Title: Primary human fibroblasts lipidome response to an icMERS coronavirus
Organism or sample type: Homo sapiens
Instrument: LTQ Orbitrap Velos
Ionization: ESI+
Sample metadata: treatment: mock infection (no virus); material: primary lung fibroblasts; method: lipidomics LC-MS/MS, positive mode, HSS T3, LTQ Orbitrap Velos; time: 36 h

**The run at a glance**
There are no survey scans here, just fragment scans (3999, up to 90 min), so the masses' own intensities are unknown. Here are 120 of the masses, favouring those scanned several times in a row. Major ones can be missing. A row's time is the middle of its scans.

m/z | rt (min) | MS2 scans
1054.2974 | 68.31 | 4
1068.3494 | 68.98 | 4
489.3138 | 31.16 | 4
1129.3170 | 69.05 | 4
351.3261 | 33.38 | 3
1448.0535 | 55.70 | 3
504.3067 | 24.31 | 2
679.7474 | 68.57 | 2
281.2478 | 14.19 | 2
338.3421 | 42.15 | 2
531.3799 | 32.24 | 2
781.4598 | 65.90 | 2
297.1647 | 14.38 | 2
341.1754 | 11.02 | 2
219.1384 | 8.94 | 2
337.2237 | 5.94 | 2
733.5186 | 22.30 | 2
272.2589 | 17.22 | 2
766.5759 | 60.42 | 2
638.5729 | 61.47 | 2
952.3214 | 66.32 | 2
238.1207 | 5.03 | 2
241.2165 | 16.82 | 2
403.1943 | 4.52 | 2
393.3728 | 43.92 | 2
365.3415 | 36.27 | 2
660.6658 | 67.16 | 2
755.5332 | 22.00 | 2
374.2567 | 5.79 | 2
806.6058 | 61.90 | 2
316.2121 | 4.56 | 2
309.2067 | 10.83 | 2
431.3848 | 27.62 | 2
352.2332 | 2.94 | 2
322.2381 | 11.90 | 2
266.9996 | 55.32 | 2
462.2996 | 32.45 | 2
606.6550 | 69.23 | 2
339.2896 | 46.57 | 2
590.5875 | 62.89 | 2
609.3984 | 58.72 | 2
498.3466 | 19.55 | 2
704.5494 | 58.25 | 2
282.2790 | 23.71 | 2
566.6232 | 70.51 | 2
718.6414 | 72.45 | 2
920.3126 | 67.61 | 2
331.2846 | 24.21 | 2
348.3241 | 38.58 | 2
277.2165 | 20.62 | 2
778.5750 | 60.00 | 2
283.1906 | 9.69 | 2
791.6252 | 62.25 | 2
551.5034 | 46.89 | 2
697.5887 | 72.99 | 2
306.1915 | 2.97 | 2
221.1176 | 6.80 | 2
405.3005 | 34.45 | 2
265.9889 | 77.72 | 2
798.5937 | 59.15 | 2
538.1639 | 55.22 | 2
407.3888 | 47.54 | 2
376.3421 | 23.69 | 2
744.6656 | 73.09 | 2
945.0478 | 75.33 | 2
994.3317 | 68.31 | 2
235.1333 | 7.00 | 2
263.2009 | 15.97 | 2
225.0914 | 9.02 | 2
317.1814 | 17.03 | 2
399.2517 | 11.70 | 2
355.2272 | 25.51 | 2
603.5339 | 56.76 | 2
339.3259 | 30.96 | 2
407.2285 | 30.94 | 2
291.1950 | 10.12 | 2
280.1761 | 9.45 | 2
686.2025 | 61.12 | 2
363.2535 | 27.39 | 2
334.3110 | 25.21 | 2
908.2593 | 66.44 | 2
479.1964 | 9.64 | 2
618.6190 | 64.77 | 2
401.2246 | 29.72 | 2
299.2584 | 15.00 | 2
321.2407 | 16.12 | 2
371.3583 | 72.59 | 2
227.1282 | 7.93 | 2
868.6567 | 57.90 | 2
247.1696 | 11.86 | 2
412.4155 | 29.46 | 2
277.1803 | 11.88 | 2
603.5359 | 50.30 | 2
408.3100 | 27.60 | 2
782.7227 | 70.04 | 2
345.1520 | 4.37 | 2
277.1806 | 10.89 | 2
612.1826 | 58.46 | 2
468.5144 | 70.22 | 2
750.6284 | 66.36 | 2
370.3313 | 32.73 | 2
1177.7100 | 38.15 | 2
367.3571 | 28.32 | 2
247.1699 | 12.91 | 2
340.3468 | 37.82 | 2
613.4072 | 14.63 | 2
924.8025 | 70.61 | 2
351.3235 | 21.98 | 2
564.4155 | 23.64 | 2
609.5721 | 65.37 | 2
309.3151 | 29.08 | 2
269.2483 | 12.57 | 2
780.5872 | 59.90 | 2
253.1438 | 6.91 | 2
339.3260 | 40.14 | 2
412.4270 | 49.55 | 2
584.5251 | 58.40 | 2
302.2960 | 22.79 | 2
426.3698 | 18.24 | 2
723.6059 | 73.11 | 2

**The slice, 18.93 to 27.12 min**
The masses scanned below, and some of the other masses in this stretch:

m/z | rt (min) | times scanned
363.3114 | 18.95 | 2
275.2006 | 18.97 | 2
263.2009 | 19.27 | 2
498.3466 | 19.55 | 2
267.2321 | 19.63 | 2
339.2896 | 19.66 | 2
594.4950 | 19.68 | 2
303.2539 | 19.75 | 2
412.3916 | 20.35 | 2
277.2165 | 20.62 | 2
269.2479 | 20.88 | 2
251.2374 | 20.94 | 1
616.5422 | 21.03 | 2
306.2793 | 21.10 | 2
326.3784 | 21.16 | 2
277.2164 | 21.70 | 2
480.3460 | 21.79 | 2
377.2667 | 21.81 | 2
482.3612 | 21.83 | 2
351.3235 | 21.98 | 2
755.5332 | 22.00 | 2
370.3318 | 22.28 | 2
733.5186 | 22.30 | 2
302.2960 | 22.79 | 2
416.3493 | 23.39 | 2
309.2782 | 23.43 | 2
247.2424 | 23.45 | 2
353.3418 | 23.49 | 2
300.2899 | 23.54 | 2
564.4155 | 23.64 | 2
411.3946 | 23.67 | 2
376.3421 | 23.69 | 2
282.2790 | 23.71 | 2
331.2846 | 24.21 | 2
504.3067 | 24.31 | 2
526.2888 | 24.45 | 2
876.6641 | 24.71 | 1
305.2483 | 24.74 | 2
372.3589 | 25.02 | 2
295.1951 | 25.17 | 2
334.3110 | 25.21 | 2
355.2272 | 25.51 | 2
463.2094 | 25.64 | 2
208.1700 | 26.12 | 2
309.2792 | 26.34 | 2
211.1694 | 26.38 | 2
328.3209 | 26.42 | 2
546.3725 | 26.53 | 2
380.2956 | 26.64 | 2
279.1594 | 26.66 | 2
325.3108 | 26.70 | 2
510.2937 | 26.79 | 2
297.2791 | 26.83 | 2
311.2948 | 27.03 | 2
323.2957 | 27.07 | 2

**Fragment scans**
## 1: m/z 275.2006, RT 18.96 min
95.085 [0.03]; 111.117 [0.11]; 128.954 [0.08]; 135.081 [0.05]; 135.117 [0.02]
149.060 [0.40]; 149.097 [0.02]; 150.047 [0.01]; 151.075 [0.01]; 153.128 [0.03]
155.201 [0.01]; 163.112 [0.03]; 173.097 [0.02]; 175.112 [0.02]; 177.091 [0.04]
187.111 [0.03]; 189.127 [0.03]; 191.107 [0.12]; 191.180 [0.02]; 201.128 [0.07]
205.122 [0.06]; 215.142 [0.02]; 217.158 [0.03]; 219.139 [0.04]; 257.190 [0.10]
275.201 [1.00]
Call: The ion is C18H27O2+. (p = 0.99).
Fragment ions:
  275.201 = precursor
  257.190 = C18H25O+ (loss of H2O)
  219.139 = C14H19O2+ (loss of C4H8)
  217.158 = C15H21O+ (loss of C3H6O)
  215.142 = C15H19O+ (loss of C3H8O)
  205.122 = C13H17O2+ (loss of C5H10)
  201.128 = C14H17O+ (loss of C4H10O)
  191.180 = C14H23+ (loss of C4H4O2)
  191.107 = C12H15O2+ (loss of C6H12)
  189.127 = C13H17O+ (loss of C5H10O)
  187.111 = C13H15O+ (loss of C5H12O)
  177.091 = C11H13O2+ (loss of C7H14)
  175.112 = C12H15O+
  173.097 = C12H13O+
  163.112 = C11H15O+
  153.128 = C10H17O+
  149.097 = C10H13O+
  149.060 = C9H9O2+
  135.117 = C10H15+
  135.081 = C9H11O+
  111.117 = C8H15+
  95.085 = C7H11+

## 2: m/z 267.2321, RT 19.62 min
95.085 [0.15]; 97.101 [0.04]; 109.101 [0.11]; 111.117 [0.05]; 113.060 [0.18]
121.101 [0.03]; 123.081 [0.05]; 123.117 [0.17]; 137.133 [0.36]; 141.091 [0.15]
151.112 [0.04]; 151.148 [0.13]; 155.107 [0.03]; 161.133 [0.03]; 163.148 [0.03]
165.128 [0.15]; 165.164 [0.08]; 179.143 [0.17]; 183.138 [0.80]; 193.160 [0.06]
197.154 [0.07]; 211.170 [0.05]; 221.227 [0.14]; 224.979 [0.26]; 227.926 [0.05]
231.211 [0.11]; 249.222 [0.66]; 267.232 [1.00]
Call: The ion is C17H31O2+. (p = 1.00).
Fragment ions:
  267.232 = precursor
  249.222 = C17H29O+ (loss of H2O)
  231.211 = C17H27+ (loss of 2 H2O)
  221.227 = C16H29+ (loss of CH2O2)
  211.170 = C13H23O2+ (loss of C4H8)
  197.154 = C12H21O2+ (loss of C5H10)
  193.160 = C13H21O+ (loss of C4H10O)
  183.138 = C11H19O2+ (loss of C6H12)
  179.143 = C12H19O+ (loss of C5H12O)
  165.164 = C12H21+
  165.128 = C11H17O+
  163.148 = C12H19+
  155.107 = C9H15O2+
  151.148 = C11H19+
  151.112 = C10H15O+
  141.091 = C8H13O2+
  137.133 = C10H17+
  123.117 = C9H15+
  123.081 = C8H11O+
  121.101 = C9H13+
  113.060 = C6H9O2+
  111.117 = C8H15+
  109.101 = C8H13+
  97.101 = C7H13+
  95.085 = C7H11+

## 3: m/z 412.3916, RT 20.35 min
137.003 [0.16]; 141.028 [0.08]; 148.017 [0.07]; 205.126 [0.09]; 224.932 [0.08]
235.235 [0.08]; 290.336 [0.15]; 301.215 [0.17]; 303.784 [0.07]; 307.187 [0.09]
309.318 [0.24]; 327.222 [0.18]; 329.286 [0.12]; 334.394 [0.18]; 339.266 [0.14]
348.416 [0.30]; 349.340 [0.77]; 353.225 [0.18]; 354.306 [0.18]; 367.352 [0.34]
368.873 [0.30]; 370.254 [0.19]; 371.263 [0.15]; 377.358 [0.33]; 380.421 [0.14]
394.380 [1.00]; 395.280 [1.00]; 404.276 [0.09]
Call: Losses from the precursor: H2O to 394.380.

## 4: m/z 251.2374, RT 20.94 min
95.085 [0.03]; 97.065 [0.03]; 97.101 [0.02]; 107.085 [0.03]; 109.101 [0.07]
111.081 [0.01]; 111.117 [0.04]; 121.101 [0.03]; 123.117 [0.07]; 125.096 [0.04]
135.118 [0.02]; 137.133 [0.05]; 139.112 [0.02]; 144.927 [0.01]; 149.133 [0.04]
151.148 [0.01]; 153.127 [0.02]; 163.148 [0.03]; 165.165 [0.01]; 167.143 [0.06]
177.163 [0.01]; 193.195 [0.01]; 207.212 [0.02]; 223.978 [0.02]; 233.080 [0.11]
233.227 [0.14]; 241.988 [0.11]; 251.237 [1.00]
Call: The ion is C17H31O+. (p = 0.99).
Fragment ions:
  251.237 = precursor
  233.227 = C17H29+ (loss of H2O)
  207.212 = C15H27+ (loss of C2H4O)
  193.195 = C14H25+ (loss of C3H6O)
  177.163 = C13H21+ (loss of C4H10O)
  167.143 = C11H19O+ (loss of C6H12)
  165.165 = C12H21+ (loss of C5H10O)
  163.148 = C12H19+ (loss of C5H12O)
  153.127 = C10H17O+ (loss of C7H14)
  151.148 = C11H19+
  149.133 = C11H17+
  139.112 = C9H15O+
  137.133 = C10H17+
  135.118 = C10H15+
  125.096 = C8H13O+
  123.117 = C9H15+
  121.101 = C9H13+
  111.117 = C8H15+
  111.081 = C7H11O+
  109.101 = C8H13+
  107.085 = C8H11+
  97.101 = C7H13+
  97.065 = C6H9O+
  95.085 = C7H11+

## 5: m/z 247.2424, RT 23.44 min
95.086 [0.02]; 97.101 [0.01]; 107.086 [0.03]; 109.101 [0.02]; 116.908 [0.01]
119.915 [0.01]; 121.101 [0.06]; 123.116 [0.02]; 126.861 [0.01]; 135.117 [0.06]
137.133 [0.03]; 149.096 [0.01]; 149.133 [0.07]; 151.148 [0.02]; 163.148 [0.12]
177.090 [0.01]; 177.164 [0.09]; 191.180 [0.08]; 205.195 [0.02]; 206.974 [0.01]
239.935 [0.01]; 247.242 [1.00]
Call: The ion is C18H31+. (p = 1.00).
Fragment ions:
  247.242 = precursor
  205.195 = C15H25+ (loss of C3H6)
  191.180 = C14H23+ (loss of C4H8)
  177.164 = C13H21+ (loss of C5H10)
  163.148 = C12H19+ (loss of C6H12)
  151.148 = C11H19+ (loss of C7H12)
  149.133 = C11H17+ (loss of C7H14)
  137.133 = C10H17+
  135.117 = C10H15+
  123.116 = C9H15+
  121.101 = C9H13+
  109.101 = C8H13+
  107.086 = C8H11+
  97.101 = C7H13+
  95.086 = C7H11+

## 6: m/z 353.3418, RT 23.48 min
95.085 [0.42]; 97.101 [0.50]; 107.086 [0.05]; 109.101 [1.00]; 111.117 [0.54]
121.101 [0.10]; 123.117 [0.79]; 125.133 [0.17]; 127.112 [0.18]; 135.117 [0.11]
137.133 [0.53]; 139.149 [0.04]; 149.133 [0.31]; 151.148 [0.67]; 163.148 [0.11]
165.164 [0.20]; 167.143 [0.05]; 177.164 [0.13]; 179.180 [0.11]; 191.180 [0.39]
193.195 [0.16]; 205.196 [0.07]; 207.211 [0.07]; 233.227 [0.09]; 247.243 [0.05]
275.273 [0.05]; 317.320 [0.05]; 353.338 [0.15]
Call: Likely formula C23H44O2 ([M+H]+, ion C23H45O2+). (p = 0.93).
Fragment ions:
  353.338 = precursor
  317.320 = C23H41+ (loss of 2 H2O)
  275.273 = C20H35+
  207.211 = C15H27+
  193.195 = C14H25+
  191.180 = C14H23+
  179.180 = C13H23+
  177.164 = C13H21+
  167.143 = C11H19O+
  165.164 = C12H21+
  163.148 = C12H19+
  151.148 = C11H19+
  149.133 = C11H17+
  139.149 = C10H19+
  137.133 = C10H17+
  135.117 = C10H15+
  127.112 = C8H15O+
  125.133 = C9H17+
  123.117 = C9H15+
  121.101 = C9H13+
  111.117 = C8H15+
  109.101 = C8H13+
  107.086 = C8H11+
  97.101 = C7H13+
  95.085 = C7H11+

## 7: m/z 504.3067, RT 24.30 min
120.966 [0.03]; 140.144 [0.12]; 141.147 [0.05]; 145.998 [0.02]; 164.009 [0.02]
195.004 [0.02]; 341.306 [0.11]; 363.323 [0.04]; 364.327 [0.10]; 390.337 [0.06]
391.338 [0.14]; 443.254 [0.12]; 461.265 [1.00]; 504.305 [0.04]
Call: [M+Na]+ of C23H48NO7P. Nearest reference: LPE 18:0; the fit is partial. Compound class: lysophosphatidylethanolamine.
Fragment ions:
  504.305 = precursor
  461.265 = C21H43NaO7P+ (loss of C2H5N)
  443.254 = C21H41NaO6P+ (loss of C2H7NO)
  341.306 = C21H41O3+
  195.004 = C3H9NaO6P+
  164.009 = C2H8NNaO4P+
  145.998 = C2H6NNaO3P+

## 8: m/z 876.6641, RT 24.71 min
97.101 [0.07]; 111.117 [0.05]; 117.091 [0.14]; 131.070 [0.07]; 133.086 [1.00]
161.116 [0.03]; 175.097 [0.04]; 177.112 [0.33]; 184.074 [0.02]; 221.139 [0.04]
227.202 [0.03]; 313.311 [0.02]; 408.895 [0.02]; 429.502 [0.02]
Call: Tentatively CCCCCCCCCCCCCCCCOCCOCCOCCOCCOCCOCCOCCOCCOCCOCCOCCOCCOCCOCCO or a related isomer (C44H90O15, [M+NH4]+). (p = 0.51). Class: Organooxygen compounds.
Fragment ions:
  221.139 = C10H21O5+
  177.112 = C8H17O4+
  175.097 = C8H15O4+
  133.086 = C6H13O3+
  131.070 = C6H11O3+
  117.091 = C6H13O2+
  111.117 = C8H15+
  97.101 = C7H13+
Ranked candidates for C44H90O15 [M+NH4]+:
  0.40 CCCCCCCCCCCCCCCCOCCOCCOCCOCCOCCOCCOCCOCCOCCOCCOCCOCCOCCOCCO
  0.60 other

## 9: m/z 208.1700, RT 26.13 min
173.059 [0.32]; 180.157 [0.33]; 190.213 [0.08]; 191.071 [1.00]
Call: The ion is C13H22NO+. This scan alone may not settle the call. Much of the strong signal is not assigned to this ion.

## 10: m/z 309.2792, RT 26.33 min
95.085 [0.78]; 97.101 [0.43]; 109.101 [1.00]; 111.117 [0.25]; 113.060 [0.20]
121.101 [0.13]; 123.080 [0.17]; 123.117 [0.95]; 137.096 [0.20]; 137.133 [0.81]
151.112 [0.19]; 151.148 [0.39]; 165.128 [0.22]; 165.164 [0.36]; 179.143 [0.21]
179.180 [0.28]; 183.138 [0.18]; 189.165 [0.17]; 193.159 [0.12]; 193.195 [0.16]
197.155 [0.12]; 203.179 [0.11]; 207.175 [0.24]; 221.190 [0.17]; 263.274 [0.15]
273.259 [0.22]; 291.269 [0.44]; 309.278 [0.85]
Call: The ion is C20H37O2+. (p = 1.00).
Fragment ions:
  309.278 = precursor
  291.269 = C20H35O+ (loss of H2O)
  273.259 = C20H33+ (loss of 2 H2O)
  263.274 = C19H35+ (loss of CH2O2)
  221.190 = C15H25O+ (loss of C5H12O)
  207.175 = C14H23O+
  197.155 = C12H21O2+
  193.195 = C14H25+
  193.159 = C13H21O+
  183.138 = C11H19O2+
  179.180 = C13H23+
  179.143 = C12H19O+
  165.164 = C12H21+
  165.128 = C11H17O+
  151.148 = C11H19+
  151.112 = C10H15O+
  137.133 = C10H17+
  137.096 = C9H13O+
  123.117 = C9H15+
  123.080 = C8H11O+
  121.101 = C9H13+
  113.060 = C6H9O2+
  111.117 = C8H15+
  109.101 = C8H13+
  97.101 = C7H13+
  95.085 = C7H11+

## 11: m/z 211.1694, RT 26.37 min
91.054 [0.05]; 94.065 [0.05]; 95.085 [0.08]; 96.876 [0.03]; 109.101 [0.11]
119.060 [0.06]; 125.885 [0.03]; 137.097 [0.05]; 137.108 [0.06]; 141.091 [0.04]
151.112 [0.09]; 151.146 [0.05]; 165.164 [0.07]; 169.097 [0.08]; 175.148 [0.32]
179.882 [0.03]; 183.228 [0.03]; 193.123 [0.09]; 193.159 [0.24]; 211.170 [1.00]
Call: The ion is C13H23O2+. (p = 0.99).
Fragment ions:
  211.170 = precursor
  193.159 = C13H21O+ (loss of H2O)
  175.148 = C13H19+ (loss of 2 H2O)
  165.164 = C12H21+ (loss of CH2O2)
  151.112 = C10H15O+ (loss of C3H8O)
  141.091 = C8H13O2+ (loss of C5H10)
  137.097 = C9H13O+ (loss of C4H10O)
  109.101 = C8H13+
  95.085 = C7H11+
  91.054 = C7H7+
Ranked candidates for C13H22O2 [M+H]+:
  0.24 6-pent-1-enyl-5-propyloxan-2-one, CCCC=CC1OC(=O)CCC1CCC
  0.07 5-butyl-3-pentylideneoxolan-2-one, CCCCC=C1CC(CCCC)OC1=O
  0.07 2-[(6S)-6-methyloctyl]-2H-uran-5-one, CCC(C)CCCCCC1C=CC(=O)O1
  0.04 CCCCCCC=CCC1CCC(=O)O1 (in silico)
  0.58 other

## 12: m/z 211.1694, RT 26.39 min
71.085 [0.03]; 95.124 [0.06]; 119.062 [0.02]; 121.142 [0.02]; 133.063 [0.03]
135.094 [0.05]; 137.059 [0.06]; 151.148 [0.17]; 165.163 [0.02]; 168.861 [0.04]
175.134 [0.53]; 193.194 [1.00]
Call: Best ion formula, uncertain: C13H23O2+. Much of the strong signal is not assigned to this ion.

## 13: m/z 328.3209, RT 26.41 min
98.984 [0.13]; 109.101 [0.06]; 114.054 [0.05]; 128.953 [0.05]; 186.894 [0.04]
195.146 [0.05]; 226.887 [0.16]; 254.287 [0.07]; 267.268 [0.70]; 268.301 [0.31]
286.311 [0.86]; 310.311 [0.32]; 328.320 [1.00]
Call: Likely formula C20H41NO2 ([M+H]+, ion C20H42NO2+). (p = 0.92).
Fragment ions:
  328.320 = precursor
  310.311 = C20H40NO+ (loss of H2O)
  286.311 = C18H40NO+ (loss of C2H2O)
  268.301 = C18H38N+ (loss of C2H4O2)
  267.268 = C18H35O+ (loss of C2H7NO)
  109.101 = C8H13+

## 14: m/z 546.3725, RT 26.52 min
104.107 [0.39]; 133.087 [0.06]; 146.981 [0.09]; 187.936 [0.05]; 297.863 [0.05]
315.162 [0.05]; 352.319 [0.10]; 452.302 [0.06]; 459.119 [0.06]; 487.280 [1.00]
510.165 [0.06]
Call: By mass alone: 133.087 C6H13O3+, 104.107 C5H14NO+.

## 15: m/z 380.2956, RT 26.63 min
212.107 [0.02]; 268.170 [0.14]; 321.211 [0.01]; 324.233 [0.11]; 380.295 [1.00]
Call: Likely formula C26H37NO ([M+H]+, ion C26H38NO+). (p = 0.92).
Fragment ions:
  380.295 = precursor
  324.233 = C22H30NO+ (loss of C4H8)
  268.170 = C18H22NO+
  212.107 = C14H14NO+
Ranked candidates for C26H37NO [M+H]+:
  0.22 2-phenyl-N-(2,4,6-tritert-butylphenyl)acetamide, CC(C)(C)c1cc(C(C)(C)C)c(NC(=O)Cc2ccccc2)c(C(C)(C)C)c1
  0.04 Cc1ccc(C(=O)Nc2c(C(C)(C)C)cc(C(C)(C)C)cc2C(C)(C)C)cc1 (in silico)
  0.74 other

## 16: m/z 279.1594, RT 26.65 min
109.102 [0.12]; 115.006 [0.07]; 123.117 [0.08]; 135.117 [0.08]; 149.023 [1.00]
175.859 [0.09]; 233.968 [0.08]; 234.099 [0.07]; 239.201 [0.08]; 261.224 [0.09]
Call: Likely formula C16H22O4 ([M+H]+, ion C16H23O4+). (p = 0.98). Class: Benzene and substituted derivatives.
Fragment ions:
  149.023 = C8H5O3+
  135.117 = C10H15+
  123.117 = C9H15+
  109.102 = C8H13+

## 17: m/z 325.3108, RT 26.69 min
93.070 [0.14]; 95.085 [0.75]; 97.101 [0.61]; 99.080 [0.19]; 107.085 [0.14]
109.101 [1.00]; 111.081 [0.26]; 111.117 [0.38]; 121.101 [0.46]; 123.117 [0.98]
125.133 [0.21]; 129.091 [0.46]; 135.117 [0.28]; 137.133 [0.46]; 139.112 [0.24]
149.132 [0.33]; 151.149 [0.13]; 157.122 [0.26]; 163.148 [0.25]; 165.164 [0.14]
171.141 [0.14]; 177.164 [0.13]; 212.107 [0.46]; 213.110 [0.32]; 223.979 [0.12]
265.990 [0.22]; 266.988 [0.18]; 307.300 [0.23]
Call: Likely formula C21H40O2 ([M+H]+, ion C21H41O2+). (p = 0.82).
Fragment ions:
  307.300 = C21H39O+ (loss of H2O)
  177.164 = C13H21+
  165.164 = C12H21+
  163.148 = C12H19+
  157.122 = C9H17O2+
  151.149 = C11H19+
  149.132 = C11H17+
  139.112 = C9H15O+
  137.133 = C10H17+
  135.117 = C10H15+
  129.091 = C7H13O2+
  125.133 = C9H17+
  123.117 = C9H15+
  121.101 = C9H13+
  111.117 = C8H15+
  111.081 = C7H11O+
  109.101 = C8H13+
  107.085 = C8H11+
  99.080 = C6H11O+
  97.101 = C7H13+
  95.085 = C7H11+
  93.070 = C7H9+

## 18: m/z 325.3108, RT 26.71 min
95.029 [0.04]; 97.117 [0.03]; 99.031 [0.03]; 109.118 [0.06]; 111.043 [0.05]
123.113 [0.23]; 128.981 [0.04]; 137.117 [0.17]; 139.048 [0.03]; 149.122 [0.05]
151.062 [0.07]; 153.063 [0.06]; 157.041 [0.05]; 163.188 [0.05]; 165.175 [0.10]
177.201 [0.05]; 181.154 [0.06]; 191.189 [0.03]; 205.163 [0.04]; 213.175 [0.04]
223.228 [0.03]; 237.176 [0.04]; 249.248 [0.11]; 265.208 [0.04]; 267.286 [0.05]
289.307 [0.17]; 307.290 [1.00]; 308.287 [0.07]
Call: Best ion formula, uncertain: C21H41O2+. This scan alone may not settle the call. Much of the strong signal is not assigned to this ion.

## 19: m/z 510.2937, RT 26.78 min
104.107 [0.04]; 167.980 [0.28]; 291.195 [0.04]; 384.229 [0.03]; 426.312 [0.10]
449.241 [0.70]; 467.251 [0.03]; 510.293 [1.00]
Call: Ranked ion formulas (unconfirmed): C27H41N3NaO5+, score 0.08. By mass alone: 104.107 C5H14NO+.

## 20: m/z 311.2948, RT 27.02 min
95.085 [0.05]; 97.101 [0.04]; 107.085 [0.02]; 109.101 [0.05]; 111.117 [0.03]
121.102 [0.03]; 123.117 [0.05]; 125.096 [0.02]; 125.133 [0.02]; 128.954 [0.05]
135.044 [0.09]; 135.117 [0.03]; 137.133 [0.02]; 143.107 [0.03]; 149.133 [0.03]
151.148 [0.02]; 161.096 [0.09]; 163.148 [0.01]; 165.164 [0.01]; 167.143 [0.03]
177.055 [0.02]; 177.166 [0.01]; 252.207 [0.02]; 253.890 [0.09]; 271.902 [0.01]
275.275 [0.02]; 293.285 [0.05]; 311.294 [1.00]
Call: Likely formula C20H38O2 ([M+H]+, ion C20H39O2+). (p = 0.75).
Fragment ions:
  311.294 = precursor
  293.285 = C20H37O+ (loss of H2O)
  167.143 = C11H19O+
  165.164 = C12H21+
  163.148 = C12H19+
  151.148 = C11H19+
  149.133 = C11H17+
  143.107 = C8H15O2+
  137.133 = C10H17+
  135.117 = C10H15+
  125.133 = C9H17+
  125.096 = C8H13O+
  123.117 = C9H15+
  121.102 = C9H13+
  111.117 = C8H15+
  109.101 = C8H13+
  107.085 = C8H11+
  97.101 = C7H13+
  95.085 = C7H11+

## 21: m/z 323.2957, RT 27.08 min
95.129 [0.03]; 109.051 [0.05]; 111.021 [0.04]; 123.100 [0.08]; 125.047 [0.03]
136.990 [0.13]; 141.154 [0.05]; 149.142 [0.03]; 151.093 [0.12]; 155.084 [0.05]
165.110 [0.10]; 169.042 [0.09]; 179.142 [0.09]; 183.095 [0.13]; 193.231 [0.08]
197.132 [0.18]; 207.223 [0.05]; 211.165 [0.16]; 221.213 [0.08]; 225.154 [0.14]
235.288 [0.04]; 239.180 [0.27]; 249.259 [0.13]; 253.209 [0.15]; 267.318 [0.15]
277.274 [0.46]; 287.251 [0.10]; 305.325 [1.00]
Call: The ion is C21H39O2+. This scan alone may not settle the call. Much of the strong signal is not assigned to this ion.

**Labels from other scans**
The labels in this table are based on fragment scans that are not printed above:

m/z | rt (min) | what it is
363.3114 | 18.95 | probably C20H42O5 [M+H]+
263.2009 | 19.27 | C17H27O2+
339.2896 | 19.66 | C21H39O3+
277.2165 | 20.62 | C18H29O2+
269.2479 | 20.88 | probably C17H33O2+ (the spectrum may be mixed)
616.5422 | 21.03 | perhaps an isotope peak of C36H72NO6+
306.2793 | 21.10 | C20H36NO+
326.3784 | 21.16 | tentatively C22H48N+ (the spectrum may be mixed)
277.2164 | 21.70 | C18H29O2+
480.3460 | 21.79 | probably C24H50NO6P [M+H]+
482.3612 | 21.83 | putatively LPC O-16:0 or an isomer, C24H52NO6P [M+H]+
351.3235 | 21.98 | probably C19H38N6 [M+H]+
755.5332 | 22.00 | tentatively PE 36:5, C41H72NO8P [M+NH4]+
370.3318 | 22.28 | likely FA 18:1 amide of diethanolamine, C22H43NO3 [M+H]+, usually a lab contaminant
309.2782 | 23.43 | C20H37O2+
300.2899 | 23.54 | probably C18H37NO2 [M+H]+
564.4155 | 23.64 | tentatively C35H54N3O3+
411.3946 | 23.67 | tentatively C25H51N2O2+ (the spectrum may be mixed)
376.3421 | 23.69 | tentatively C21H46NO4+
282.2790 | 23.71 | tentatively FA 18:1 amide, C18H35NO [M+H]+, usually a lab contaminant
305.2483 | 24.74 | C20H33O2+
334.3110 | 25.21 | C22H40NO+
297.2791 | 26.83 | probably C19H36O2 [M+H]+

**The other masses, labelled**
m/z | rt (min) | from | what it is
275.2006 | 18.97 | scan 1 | C18H27O2+
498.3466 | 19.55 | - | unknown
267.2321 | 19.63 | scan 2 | C17H31O2+
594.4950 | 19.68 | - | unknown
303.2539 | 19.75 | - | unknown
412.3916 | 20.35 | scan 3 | unknown
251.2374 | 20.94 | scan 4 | C17H31O+
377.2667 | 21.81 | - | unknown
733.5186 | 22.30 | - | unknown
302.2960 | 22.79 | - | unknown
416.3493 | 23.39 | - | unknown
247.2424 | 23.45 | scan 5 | C18H31+
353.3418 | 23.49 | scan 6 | probably C23H44O2 [M+H]+
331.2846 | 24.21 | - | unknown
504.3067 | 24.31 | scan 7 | tentatively LPE 18:0 or an isomer, C23H48NO7P [M+Na]+
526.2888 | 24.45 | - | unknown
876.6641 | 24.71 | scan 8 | tentatively CCCCCCCCCCCCCCCCOCCOCCOCCOCCOCCOCCOCCOCCOCCOCCOCCOCCOCCOCCO or an isomer, C44H90O15 [M+NH4]+, usually a lab contaminant
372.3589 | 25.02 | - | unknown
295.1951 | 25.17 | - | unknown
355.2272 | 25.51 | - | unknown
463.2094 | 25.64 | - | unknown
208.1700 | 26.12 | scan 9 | probably C13H22NO+ (the spectrum may be mixed)
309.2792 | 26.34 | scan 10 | C20H37O2+
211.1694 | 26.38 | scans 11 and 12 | C13H23O2+
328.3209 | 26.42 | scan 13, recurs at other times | probably C20H41NO2 [M+H]+ (perhaps background, or a peak's tail)
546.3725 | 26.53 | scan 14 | unknown
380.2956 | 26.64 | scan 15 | probably C26H37NO [M+H]+
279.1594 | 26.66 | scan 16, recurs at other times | probably C16H22O4 [M+H]+ (perhaps background, or a peak's tail)
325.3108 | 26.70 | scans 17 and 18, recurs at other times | probably C21H40O2 [M+H]+ (perhaps background, or a peak's tail)
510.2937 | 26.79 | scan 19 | unknown
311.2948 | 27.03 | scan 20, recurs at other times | probably C20H38O2 [M+H]+ (perhaps background, or a peak's tail)
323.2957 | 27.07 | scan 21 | probably C21H39O2+ (the spectrum may be mixed)